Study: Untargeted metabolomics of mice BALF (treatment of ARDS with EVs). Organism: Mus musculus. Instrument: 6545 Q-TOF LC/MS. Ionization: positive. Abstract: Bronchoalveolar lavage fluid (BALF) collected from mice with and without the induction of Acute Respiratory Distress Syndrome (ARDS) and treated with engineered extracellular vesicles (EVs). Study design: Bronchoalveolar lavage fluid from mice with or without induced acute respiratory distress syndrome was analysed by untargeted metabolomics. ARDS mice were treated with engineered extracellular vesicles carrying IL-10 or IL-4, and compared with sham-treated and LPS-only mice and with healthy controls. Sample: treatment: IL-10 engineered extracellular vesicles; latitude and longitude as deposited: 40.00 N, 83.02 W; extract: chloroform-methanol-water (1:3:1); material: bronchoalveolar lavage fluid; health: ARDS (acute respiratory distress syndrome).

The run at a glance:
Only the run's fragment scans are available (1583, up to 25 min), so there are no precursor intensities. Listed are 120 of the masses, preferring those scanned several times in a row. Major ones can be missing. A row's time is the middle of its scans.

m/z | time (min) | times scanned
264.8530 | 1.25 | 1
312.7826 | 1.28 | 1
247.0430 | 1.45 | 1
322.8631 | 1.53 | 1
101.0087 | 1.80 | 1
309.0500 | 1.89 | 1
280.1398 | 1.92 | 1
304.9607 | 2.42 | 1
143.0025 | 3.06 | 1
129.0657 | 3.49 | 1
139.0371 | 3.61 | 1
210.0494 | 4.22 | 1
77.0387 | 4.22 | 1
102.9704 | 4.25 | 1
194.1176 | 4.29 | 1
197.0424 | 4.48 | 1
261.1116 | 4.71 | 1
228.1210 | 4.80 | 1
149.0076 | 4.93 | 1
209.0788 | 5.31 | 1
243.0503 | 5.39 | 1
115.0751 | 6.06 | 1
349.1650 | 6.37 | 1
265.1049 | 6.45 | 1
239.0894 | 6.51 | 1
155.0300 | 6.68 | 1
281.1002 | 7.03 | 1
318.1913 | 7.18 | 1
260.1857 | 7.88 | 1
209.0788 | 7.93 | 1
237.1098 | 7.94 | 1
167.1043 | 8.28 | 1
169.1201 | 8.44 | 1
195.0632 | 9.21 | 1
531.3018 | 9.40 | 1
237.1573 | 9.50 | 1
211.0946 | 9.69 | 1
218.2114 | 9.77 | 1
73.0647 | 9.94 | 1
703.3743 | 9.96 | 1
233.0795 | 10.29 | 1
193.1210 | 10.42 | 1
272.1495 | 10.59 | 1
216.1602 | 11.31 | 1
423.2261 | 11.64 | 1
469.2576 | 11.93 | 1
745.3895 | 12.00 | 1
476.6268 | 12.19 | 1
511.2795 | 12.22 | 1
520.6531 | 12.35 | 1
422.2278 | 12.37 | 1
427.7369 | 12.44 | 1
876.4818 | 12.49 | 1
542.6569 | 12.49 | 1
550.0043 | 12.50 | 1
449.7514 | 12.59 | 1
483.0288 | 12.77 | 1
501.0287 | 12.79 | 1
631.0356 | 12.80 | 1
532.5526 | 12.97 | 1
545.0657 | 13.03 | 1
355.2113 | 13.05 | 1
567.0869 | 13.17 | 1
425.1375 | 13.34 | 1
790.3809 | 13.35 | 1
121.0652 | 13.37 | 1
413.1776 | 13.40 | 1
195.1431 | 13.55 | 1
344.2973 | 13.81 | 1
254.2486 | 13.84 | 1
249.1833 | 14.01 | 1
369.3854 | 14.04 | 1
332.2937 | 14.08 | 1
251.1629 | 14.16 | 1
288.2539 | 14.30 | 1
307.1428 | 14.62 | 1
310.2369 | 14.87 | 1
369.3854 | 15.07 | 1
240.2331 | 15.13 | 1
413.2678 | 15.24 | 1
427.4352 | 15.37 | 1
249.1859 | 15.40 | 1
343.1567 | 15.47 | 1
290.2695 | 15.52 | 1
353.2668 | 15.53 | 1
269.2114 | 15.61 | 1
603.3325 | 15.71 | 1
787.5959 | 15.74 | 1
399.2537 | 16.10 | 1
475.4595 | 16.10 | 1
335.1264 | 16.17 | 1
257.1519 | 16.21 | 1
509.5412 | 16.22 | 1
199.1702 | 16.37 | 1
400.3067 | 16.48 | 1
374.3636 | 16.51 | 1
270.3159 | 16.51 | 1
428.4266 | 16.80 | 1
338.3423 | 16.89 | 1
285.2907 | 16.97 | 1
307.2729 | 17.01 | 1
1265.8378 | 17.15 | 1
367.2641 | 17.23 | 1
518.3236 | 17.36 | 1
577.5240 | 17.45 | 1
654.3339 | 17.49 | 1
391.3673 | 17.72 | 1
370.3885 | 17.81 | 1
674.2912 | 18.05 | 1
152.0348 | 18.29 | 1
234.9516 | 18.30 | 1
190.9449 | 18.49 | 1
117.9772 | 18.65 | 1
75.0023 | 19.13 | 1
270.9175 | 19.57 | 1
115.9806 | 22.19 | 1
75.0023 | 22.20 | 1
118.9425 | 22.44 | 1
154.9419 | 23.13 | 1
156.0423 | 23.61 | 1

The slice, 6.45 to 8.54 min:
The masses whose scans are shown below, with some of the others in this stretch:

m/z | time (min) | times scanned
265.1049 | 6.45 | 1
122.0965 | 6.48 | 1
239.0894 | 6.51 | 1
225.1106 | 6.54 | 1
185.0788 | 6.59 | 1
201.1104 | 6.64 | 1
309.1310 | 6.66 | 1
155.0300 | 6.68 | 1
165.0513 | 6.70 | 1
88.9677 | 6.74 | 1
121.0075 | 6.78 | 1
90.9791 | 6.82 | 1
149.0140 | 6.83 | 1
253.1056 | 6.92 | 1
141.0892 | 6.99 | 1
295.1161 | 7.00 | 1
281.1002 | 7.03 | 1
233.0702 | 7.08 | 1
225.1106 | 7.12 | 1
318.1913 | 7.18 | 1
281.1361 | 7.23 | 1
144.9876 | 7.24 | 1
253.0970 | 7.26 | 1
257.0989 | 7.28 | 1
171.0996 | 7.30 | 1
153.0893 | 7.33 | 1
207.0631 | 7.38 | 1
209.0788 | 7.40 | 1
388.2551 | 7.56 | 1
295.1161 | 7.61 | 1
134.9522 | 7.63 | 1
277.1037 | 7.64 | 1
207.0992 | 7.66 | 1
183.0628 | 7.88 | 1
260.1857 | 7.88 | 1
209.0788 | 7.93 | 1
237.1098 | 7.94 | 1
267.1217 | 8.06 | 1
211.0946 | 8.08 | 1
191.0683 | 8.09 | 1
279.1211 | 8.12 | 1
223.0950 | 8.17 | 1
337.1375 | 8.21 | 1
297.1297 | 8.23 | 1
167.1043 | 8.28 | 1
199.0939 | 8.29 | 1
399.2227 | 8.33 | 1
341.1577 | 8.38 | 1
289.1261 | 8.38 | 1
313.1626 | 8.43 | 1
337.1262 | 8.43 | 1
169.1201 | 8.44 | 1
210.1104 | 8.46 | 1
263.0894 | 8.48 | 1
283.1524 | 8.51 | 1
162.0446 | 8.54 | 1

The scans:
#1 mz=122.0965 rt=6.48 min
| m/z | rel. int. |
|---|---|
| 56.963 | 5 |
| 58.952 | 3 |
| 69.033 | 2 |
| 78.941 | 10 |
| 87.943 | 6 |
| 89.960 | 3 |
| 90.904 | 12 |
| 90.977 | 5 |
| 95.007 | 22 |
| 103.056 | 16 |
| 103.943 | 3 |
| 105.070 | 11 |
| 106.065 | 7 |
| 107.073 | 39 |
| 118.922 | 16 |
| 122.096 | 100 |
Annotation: C8H12N+; most likely C8H11N as [M+H]+. No structure assigned.

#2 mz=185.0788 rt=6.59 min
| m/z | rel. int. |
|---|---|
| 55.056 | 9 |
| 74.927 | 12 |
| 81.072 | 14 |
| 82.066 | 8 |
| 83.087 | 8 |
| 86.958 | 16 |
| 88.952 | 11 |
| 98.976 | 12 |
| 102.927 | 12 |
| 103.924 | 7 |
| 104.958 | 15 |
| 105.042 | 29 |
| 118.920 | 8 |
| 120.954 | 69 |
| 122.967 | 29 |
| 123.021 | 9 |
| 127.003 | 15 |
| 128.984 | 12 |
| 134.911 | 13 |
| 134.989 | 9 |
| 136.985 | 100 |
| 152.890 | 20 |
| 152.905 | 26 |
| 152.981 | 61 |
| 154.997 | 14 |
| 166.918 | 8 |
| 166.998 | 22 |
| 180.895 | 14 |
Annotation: No confident formula. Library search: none.

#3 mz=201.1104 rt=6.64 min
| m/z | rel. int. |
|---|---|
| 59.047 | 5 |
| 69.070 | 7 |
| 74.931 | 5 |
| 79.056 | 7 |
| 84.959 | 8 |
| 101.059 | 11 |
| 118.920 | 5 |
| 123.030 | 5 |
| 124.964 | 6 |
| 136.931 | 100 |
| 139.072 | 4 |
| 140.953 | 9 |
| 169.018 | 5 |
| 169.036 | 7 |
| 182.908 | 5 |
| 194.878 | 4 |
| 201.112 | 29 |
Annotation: Reads as inorganic or metal-containing ion. A better scan would help confirm this.

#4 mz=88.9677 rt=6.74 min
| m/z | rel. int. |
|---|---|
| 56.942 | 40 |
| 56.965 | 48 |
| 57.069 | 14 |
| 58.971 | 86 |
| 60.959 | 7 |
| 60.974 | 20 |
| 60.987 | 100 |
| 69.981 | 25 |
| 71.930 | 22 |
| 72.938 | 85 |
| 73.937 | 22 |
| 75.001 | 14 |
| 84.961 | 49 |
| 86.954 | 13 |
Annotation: Reads as inorganic or metal-containing ion.

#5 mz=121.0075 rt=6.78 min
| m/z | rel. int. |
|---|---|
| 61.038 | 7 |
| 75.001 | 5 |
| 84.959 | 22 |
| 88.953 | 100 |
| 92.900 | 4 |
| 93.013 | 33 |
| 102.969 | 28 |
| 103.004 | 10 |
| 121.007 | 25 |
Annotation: Reads as inorganic or metal-containing ion.

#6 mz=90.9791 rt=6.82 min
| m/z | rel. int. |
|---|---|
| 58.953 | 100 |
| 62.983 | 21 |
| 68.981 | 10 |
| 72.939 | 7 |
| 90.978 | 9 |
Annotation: Reads as inorganic or metal-containing ion.

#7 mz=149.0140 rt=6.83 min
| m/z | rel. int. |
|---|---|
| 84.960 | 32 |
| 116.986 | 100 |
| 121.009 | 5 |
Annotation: Reads as inorganic or metal-containing ion.

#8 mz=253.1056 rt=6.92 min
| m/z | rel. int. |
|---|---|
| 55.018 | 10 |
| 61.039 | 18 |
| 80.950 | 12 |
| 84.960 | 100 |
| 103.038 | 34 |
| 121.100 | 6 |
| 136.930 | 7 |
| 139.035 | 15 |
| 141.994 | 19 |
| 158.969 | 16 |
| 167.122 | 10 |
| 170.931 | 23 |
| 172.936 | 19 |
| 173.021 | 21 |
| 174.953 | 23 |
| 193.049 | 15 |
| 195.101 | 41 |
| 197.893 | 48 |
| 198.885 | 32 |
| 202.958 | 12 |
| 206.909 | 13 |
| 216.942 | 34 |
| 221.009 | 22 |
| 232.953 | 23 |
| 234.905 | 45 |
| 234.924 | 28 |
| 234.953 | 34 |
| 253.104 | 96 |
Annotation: No confident formula. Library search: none.

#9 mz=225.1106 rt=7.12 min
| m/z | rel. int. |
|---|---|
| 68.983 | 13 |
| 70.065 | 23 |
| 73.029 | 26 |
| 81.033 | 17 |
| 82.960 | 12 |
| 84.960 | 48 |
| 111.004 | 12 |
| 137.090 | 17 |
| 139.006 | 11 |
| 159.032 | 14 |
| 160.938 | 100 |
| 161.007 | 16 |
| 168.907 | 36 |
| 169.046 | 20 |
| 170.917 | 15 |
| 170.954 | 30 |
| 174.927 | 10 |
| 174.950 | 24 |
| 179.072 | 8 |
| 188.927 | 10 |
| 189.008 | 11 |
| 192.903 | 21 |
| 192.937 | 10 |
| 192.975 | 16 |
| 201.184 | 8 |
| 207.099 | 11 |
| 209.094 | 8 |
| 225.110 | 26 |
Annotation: Neutral losses: H2O to 207.099. No confident formula. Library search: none.

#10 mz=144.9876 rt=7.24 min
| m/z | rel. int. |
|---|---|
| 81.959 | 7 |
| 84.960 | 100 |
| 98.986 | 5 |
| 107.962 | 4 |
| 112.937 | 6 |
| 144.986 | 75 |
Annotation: Reads as inorganic or metal-containing ion.

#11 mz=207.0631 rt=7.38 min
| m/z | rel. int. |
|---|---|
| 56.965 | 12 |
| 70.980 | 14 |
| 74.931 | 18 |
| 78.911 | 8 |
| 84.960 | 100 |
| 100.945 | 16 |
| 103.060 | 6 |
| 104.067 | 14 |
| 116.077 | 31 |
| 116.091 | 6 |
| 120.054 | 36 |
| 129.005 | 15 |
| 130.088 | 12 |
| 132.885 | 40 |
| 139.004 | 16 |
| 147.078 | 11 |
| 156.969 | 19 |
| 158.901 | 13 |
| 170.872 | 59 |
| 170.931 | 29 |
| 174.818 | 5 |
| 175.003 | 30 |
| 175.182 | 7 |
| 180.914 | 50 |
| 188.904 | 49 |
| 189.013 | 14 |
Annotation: Ion formula probably C9H12NaO4+. The call may need more than this one scan. Some main peaks are unassigned, so the spectrum may be mixed.

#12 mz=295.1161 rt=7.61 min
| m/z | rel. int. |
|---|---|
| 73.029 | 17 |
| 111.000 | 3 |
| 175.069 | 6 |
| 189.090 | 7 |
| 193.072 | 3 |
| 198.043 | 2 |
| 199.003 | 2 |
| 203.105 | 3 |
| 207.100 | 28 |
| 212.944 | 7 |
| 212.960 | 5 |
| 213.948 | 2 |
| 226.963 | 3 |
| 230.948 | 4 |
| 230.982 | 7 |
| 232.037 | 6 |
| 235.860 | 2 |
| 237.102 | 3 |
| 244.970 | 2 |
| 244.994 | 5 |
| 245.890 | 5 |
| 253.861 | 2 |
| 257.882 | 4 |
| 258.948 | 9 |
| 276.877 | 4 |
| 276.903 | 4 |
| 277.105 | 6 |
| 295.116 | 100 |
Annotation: Neutral losses: H2O to 277.105. No confident formula. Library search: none.

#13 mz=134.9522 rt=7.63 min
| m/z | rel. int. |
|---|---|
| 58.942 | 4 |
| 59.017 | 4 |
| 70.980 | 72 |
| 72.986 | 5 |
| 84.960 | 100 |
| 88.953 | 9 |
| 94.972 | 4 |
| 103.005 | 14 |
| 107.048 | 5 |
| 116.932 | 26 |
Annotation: Reads as inorganic or metal-containing ion.

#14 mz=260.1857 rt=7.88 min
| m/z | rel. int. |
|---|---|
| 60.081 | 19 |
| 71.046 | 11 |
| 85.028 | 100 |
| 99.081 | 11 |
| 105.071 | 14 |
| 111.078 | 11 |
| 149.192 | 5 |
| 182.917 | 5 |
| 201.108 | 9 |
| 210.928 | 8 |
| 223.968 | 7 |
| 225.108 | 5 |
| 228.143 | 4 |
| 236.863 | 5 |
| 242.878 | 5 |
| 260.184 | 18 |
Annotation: Ion formula C13H26NO4+; adduct and structure open.
Annotated peaks:
  m/z 60.081 C3H10N+
  m/z 85.028 C4H5O2+
  m/z 99.081 C6H11O+
  m/z 105.071 C8H9+
  m/z 260.184 C13H26NO4+ precursor

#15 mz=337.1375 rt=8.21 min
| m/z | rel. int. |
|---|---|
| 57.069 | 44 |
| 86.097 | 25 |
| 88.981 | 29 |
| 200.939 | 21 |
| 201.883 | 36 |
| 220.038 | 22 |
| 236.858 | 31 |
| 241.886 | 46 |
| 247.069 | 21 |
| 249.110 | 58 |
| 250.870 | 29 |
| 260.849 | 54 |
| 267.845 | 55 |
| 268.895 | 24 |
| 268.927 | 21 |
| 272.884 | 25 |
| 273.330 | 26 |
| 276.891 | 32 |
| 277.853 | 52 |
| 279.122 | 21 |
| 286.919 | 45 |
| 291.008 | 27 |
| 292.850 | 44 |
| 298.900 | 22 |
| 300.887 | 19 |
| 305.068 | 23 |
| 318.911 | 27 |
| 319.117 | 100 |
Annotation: No confident formula. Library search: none.

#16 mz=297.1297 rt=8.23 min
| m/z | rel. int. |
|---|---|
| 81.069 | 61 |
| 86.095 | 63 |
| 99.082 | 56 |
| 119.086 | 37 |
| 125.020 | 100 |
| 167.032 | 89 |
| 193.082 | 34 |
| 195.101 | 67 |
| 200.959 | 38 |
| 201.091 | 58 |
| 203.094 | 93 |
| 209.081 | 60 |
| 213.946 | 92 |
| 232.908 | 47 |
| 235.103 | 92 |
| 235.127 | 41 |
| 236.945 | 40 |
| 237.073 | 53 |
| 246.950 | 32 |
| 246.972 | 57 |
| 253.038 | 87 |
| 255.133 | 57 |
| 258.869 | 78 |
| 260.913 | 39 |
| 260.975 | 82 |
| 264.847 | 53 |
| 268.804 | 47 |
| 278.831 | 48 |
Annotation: No confident formula. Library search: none.

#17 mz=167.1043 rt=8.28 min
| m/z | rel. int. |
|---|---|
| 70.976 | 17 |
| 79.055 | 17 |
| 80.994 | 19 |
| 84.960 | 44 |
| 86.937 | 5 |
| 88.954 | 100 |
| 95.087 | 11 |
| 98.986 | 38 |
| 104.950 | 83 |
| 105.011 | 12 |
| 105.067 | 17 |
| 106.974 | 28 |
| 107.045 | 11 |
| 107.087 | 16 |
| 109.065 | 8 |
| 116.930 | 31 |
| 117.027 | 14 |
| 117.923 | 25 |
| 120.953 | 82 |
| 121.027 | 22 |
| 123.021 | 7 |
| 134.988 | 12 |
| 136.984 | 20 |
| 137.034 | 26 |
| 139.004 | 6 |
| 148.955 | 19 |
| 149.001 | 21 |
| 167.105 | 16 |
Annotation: No confident formula. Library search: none.

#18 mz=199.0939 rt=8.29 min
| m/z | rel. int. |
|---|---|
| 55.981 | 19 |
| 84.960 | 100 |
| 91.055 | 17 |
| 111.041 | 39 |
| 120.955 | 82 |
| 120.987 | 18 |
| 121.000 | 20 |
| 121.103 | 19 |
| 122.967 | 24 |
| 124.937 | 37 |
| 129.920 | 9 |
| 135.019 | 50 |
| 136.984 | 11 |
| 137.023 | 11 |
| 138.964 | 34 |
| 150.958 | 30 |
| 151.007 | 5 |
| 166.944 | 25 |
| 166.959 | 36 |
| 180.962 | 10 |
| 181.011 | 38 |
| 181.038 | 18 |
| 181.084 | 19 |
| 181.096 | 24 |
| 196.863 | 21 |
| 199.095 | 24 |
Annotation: Neutral losses: H2O to 181.084. No confident formula. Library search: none.

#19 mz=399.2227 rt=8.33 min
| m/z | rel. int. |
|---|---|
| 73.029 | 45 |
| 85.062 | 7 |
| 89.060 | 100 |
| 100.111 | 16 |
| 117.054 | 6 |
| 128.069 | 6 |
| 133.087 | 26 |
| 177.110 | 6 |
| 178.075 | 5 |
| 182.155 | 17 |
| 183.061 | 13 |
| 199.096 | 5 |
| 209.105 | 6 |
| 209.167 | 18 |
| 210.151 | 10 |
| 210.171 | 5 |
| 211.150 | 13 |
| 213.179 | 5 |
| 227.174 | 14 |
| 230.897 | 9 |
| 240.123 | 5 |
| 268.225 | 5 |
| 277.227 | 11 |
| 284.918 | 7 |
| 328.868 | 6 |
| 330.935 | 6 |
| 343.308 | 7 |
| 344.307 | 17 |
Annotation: [M+H]+ of C17H34O10; best candidate, uncertain: O=C(O)CCOCCOCCOCCOCCOCCOCCOCCO. A better scan would help confirm this.
Candidates for C17H34O10 [M+H]+, with the chance of each:
  O=C(O)CCOCCOCCOCCOCCOCCOCCOCCO (62%)
  none of these (38%)
Annotated peaks:
  m/z 73.029 C3H5O2+
  m/z 89.060 C4H9O2+
  m/z 117.054 C5H9O3+
  m/z 133.087 C6H13O3+
  m/z 199.096 C10H15O4+
  m/z 211.150 C16H19+

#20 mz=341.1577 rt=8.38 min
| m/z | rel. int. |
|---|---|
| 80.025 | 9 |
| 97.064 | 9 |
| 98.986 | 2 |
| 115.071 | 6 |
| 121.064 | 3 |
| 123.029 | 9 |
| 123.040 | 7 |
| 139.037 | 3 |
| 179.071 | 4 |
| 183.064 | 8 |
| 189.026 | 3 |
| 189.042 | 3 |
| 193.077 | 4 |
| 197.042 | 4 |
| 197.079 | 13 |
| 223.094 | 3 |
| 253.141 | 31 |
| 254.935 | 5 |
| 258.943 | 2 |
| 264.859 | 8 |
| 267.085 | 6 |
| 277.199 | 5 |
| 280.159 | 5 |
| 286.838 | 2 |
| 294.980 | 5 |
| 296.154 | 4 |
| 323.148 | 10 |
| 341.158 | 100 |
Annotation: Ion formula probably C15H26NaO7+. The call may need more than this one scan.
Annotated peaks:
  m/z 97.064 C6H9O+
  m/z 123.029 C3H7O5+
  m/z 139.037 C5H8NaO3+
  m/z 179.071 C10H11O3+
  m/z 197.042 C7H10NaO5+
  m/z 197.079 C8H14NaO4+
  m/z 223.094 C10H16NaO4+
  m/z 253.141 C12H22NaO4+ (C3H4O3 lost)
  m/z 267.085 C11H16NaO6+ (C4H10O lost)
  m/z 323.148 C15H24NaO6+ (H2O lost)
  m/z 341.158 C15H26NaO7+ precursor

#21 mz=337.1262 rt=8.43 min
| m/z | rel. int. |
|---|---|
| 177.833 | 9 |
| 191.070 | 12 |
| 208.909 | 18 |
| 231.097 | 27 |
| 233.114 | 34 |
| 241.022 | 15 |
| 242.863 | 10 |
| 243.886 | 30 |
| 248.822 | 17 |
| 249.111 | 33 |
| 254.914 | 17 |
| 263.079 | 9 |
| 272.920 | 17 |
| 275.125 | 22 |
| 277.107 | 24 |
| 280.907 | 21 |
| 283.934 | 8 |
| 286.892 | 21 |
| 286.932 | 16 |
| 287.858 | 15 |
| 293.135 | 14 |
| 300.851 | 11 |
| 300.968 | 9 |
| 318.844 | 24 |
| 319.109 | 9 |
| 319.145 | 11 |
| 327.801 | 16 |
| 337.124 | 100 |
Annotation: Neutral losses: CO2 to 293.135. No confident formula. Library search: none.

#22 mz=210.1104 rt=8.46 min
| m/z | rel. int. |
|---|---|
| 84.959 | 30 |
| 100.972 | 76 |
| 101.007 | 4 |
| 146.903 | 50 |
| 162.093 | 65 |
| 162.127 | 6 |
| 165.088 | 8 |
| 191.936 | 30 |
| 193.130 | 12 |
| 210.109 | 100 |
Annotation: Ion formula probably C9H17NNaO3+. Another ion of the same compound would help confirm this. Some main peaks are unassigned, so the spectrum may be mixed.

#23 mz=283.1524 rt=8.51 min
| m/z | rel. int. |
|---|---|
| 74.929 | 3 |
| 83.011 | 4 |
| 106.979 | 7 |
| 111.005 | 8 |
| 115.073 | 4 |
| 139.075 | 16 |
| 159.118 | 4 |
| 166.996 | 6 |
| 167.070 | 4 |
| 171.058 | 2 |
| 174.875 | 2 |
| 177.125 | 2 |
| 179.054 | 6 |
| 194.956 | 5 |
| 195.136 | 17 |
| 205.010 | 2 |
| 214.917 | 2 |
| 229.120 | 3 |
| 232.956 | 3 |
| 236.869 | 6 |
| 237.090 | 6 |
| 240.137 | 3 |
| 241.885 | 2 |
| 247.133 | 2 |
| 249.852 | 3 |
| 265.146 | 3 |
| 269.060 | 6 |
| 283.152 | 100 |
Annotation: Neutral losses: 3 H2O to 229.120. No confident formula. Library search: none.

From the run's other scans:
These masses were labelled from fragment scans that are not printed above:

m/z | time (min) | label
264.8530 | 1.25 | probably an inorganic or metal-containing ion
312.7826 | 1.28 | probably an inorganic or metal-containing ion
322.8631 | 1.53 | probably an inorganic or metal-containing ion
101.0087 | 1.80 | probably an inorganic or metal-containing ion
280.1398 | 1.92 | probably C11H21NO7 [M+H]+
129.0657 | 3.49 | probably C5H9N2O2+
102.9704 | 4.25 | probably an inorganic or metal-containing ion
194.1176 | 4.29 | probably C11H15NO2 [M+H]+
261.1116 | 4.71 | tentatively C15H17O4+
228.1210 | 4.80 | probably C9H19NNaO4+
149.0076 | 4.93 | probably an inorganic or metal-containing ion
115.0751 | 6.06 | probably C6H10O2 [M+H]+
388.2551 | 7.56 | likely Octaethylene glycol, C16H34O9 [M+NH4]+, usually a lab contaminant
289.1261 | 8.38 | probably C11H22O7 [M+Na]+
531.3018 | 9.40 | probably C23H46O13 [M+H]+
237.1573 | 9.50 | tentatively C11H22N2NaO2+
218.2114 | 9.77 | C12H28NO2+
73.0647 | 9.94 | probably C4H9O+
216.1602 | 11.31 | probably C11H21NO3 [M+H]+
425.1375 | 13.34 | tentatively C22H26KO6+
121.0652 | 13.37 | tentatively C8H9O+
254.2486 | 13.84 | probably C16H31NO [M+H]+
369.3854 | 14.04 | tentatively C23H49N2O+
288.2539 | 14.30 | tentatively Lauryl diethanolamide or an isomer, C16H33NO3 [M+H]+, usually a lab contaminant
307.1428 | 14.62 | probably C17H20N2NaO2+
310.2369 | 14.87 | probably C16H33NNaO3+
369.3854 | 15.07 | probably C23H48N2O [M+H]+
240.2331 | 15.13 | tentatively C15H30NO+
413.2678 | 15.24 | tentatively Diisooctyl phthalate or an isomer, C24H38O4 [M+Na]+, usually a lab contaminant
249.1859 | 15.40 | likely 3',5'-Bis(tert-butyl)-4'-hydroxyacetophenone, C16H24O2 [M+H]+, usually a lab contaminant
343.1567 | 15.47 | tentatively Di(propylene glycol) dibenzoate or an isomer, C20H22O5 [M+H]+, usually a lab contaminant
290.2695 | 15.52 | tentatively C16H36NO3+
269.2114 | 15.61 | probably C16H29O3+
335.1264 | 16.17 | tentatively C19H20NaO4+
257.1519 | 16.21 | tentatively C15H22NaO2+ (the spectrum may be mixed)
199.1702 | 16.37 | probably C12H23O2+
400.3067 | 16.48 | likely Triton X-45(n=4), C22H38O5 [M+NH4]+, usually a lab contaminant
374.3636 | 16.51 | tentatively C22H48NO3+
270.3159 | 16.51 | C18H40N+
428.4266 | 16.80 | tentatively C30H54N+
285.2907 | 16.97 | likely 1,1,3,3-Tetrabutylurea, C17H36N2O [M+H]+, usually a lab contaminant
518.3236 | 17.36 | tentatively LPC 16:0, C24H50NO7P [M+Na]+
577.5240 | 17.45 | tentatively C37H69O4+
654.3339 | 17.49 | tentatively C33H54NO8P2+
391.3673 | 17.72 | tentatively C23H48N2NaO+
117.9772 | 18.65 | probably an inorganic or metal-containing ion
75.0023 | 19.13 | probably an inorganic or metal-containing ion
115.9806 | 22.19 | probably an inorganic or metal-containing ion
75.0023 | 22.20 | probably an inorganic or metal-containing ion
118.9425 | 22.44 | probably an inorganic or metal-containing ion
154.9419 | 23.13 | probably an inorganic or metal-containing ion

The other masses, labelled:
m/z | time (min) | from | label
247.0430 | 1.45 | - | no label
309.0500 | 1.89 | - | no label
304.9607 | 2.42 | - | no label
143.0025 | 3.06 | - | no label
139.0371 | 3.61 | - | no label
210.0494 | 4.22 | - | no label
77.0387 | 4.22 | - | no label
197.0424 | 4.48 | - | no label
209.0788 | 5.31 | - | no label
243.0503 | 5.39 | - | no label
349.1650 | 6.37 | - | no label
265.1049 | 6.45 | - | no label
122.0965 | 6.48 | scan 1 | probably C8H11N [M+H]+
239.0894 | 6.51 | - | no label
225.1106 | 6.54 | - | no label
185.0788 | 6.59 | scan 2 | no label
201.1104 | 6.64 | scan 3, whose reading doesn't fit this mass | no label
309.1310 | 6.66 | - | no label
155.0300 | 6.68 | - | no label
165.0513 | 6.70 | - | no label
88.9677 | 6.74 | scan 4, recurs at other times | probably an inorganic or metal-containing ion (perhaps background, or a peak's tail)
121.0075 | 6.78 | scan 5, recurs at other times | probably an inorganic or metal-containing ion (perhaps background, or a peak's tail)
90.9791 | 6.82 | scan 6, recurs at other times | probably an inorganic or metal-containing ion (perhaps background, or a peak's tail)
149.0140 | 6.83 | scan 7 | probably an inorganic or metal-containing ion
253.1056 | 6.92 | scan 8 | no label
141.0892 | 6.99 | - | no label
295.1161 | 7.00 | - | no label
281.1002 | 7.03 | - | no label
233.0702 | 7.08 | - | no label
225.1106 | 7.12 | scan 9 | no label
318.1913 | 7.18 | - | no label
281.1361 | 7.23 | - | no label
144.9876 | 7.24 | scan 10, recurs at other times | probably an inorganic or metal-containing ion (perhaps background, or a peak's tail)
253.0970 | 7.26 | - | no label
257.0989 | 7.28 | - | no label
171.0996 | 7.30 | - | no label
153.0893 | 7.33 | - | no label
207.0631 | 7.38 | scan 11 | tentatively C9H12NaO4+ (the spectrum may be mixed)
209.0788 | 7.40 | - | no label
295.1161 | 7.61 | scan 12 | no label
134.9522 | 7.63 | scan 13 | probably an inorganic or metal-containing ion
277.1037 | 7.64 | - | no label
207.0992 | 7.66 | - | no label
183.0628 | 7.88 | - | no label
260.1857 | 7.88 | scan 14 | C13H26NO4+
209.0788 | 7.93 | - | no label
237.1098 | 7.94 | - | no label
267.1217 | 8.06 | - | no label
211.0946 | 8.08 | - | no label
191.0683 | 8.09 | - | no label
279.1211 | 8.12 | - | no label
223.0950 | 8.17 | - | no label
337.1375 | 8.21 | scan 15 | no label
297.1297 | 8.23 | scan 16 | no label
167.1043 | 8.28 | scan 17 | no label
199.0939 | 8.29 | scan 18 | no label
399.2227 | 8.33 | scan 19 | tentatively O=C(O)CCOCCOCCOCCOCCOCCOCCOCCO, C17H34O10 [M+H]+, usually a lab contaminant
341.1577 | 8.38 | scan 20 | tentatively C15H26NaO7+
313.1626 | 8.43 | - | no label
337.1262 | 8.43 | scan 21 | no label
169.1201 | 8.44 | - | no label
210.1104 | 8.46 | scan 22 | tentatively C9H17NNaO3+ (the spectrum may be mixed)
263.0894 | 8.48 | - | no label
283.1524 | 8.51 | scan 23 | no label
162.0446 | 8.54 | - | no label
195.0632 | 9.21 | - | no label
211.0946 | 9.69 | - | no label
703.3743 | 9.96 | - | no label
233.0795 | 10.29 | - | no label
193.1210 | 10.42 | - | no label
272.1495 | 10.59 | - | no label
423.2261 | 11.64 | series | probably an ethoxylated polymer, one of a series with steps of C2H4O
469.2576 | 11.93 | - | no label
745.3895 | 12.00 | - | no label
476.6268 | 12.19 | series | probably an ethoxylated polymer, one of a series with steps of C2H4O
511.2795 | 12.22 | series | probably an ethoxylated polymer, one of a series with steps of C2H4O
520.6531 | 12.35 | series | probably an ethoxylated polymer, one of a series with steps of C2H4O
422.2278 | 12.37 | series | probably an ethoxylated polymer, one of a series with steps of C2H4O
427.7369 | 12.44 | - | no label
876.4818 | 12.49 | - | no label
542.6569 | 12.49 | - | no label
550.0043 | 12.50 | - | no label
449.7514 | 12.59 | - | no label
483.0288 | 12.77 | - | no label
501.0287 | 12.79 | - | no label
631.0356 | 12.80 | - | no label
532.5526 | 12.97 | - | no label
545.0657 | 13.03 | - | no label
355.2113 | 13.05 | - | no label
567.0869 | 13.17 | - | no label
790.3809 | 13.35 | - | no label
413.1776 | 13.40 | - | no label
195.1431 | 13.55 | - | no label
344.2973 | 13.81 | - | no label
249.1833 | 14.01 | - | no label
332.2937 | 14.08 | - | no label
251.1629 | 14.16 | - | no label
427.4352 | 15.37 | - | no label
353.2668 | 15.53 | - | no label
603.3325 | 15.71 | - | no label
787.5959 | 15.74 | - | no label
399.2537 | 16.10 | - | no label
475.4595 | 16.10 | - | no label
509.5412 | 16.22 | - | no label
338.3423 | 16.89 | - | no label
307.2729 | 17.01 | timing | probably [M+Na]+ of the molecule that gives 285.2907 (likely 1,1,3,3-Tetrabutylurea), usually a lab contaminant
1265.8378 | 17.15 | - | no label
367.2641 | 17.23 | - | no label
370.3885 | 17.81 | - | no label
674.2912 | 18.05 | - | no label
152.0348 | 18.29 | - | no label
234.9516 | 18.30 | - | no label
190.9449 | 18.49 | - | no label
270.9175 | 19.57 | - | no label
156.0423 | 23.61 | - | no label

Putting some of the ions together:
- At 16.97 min, 2 masses probably come from one molecule, likely 1,1,3,3-Tetrabutylurea (C17H36N2O), usually a lab contaminant: 285.2907 [M+H]+ and 307.2729 [M+Na]+.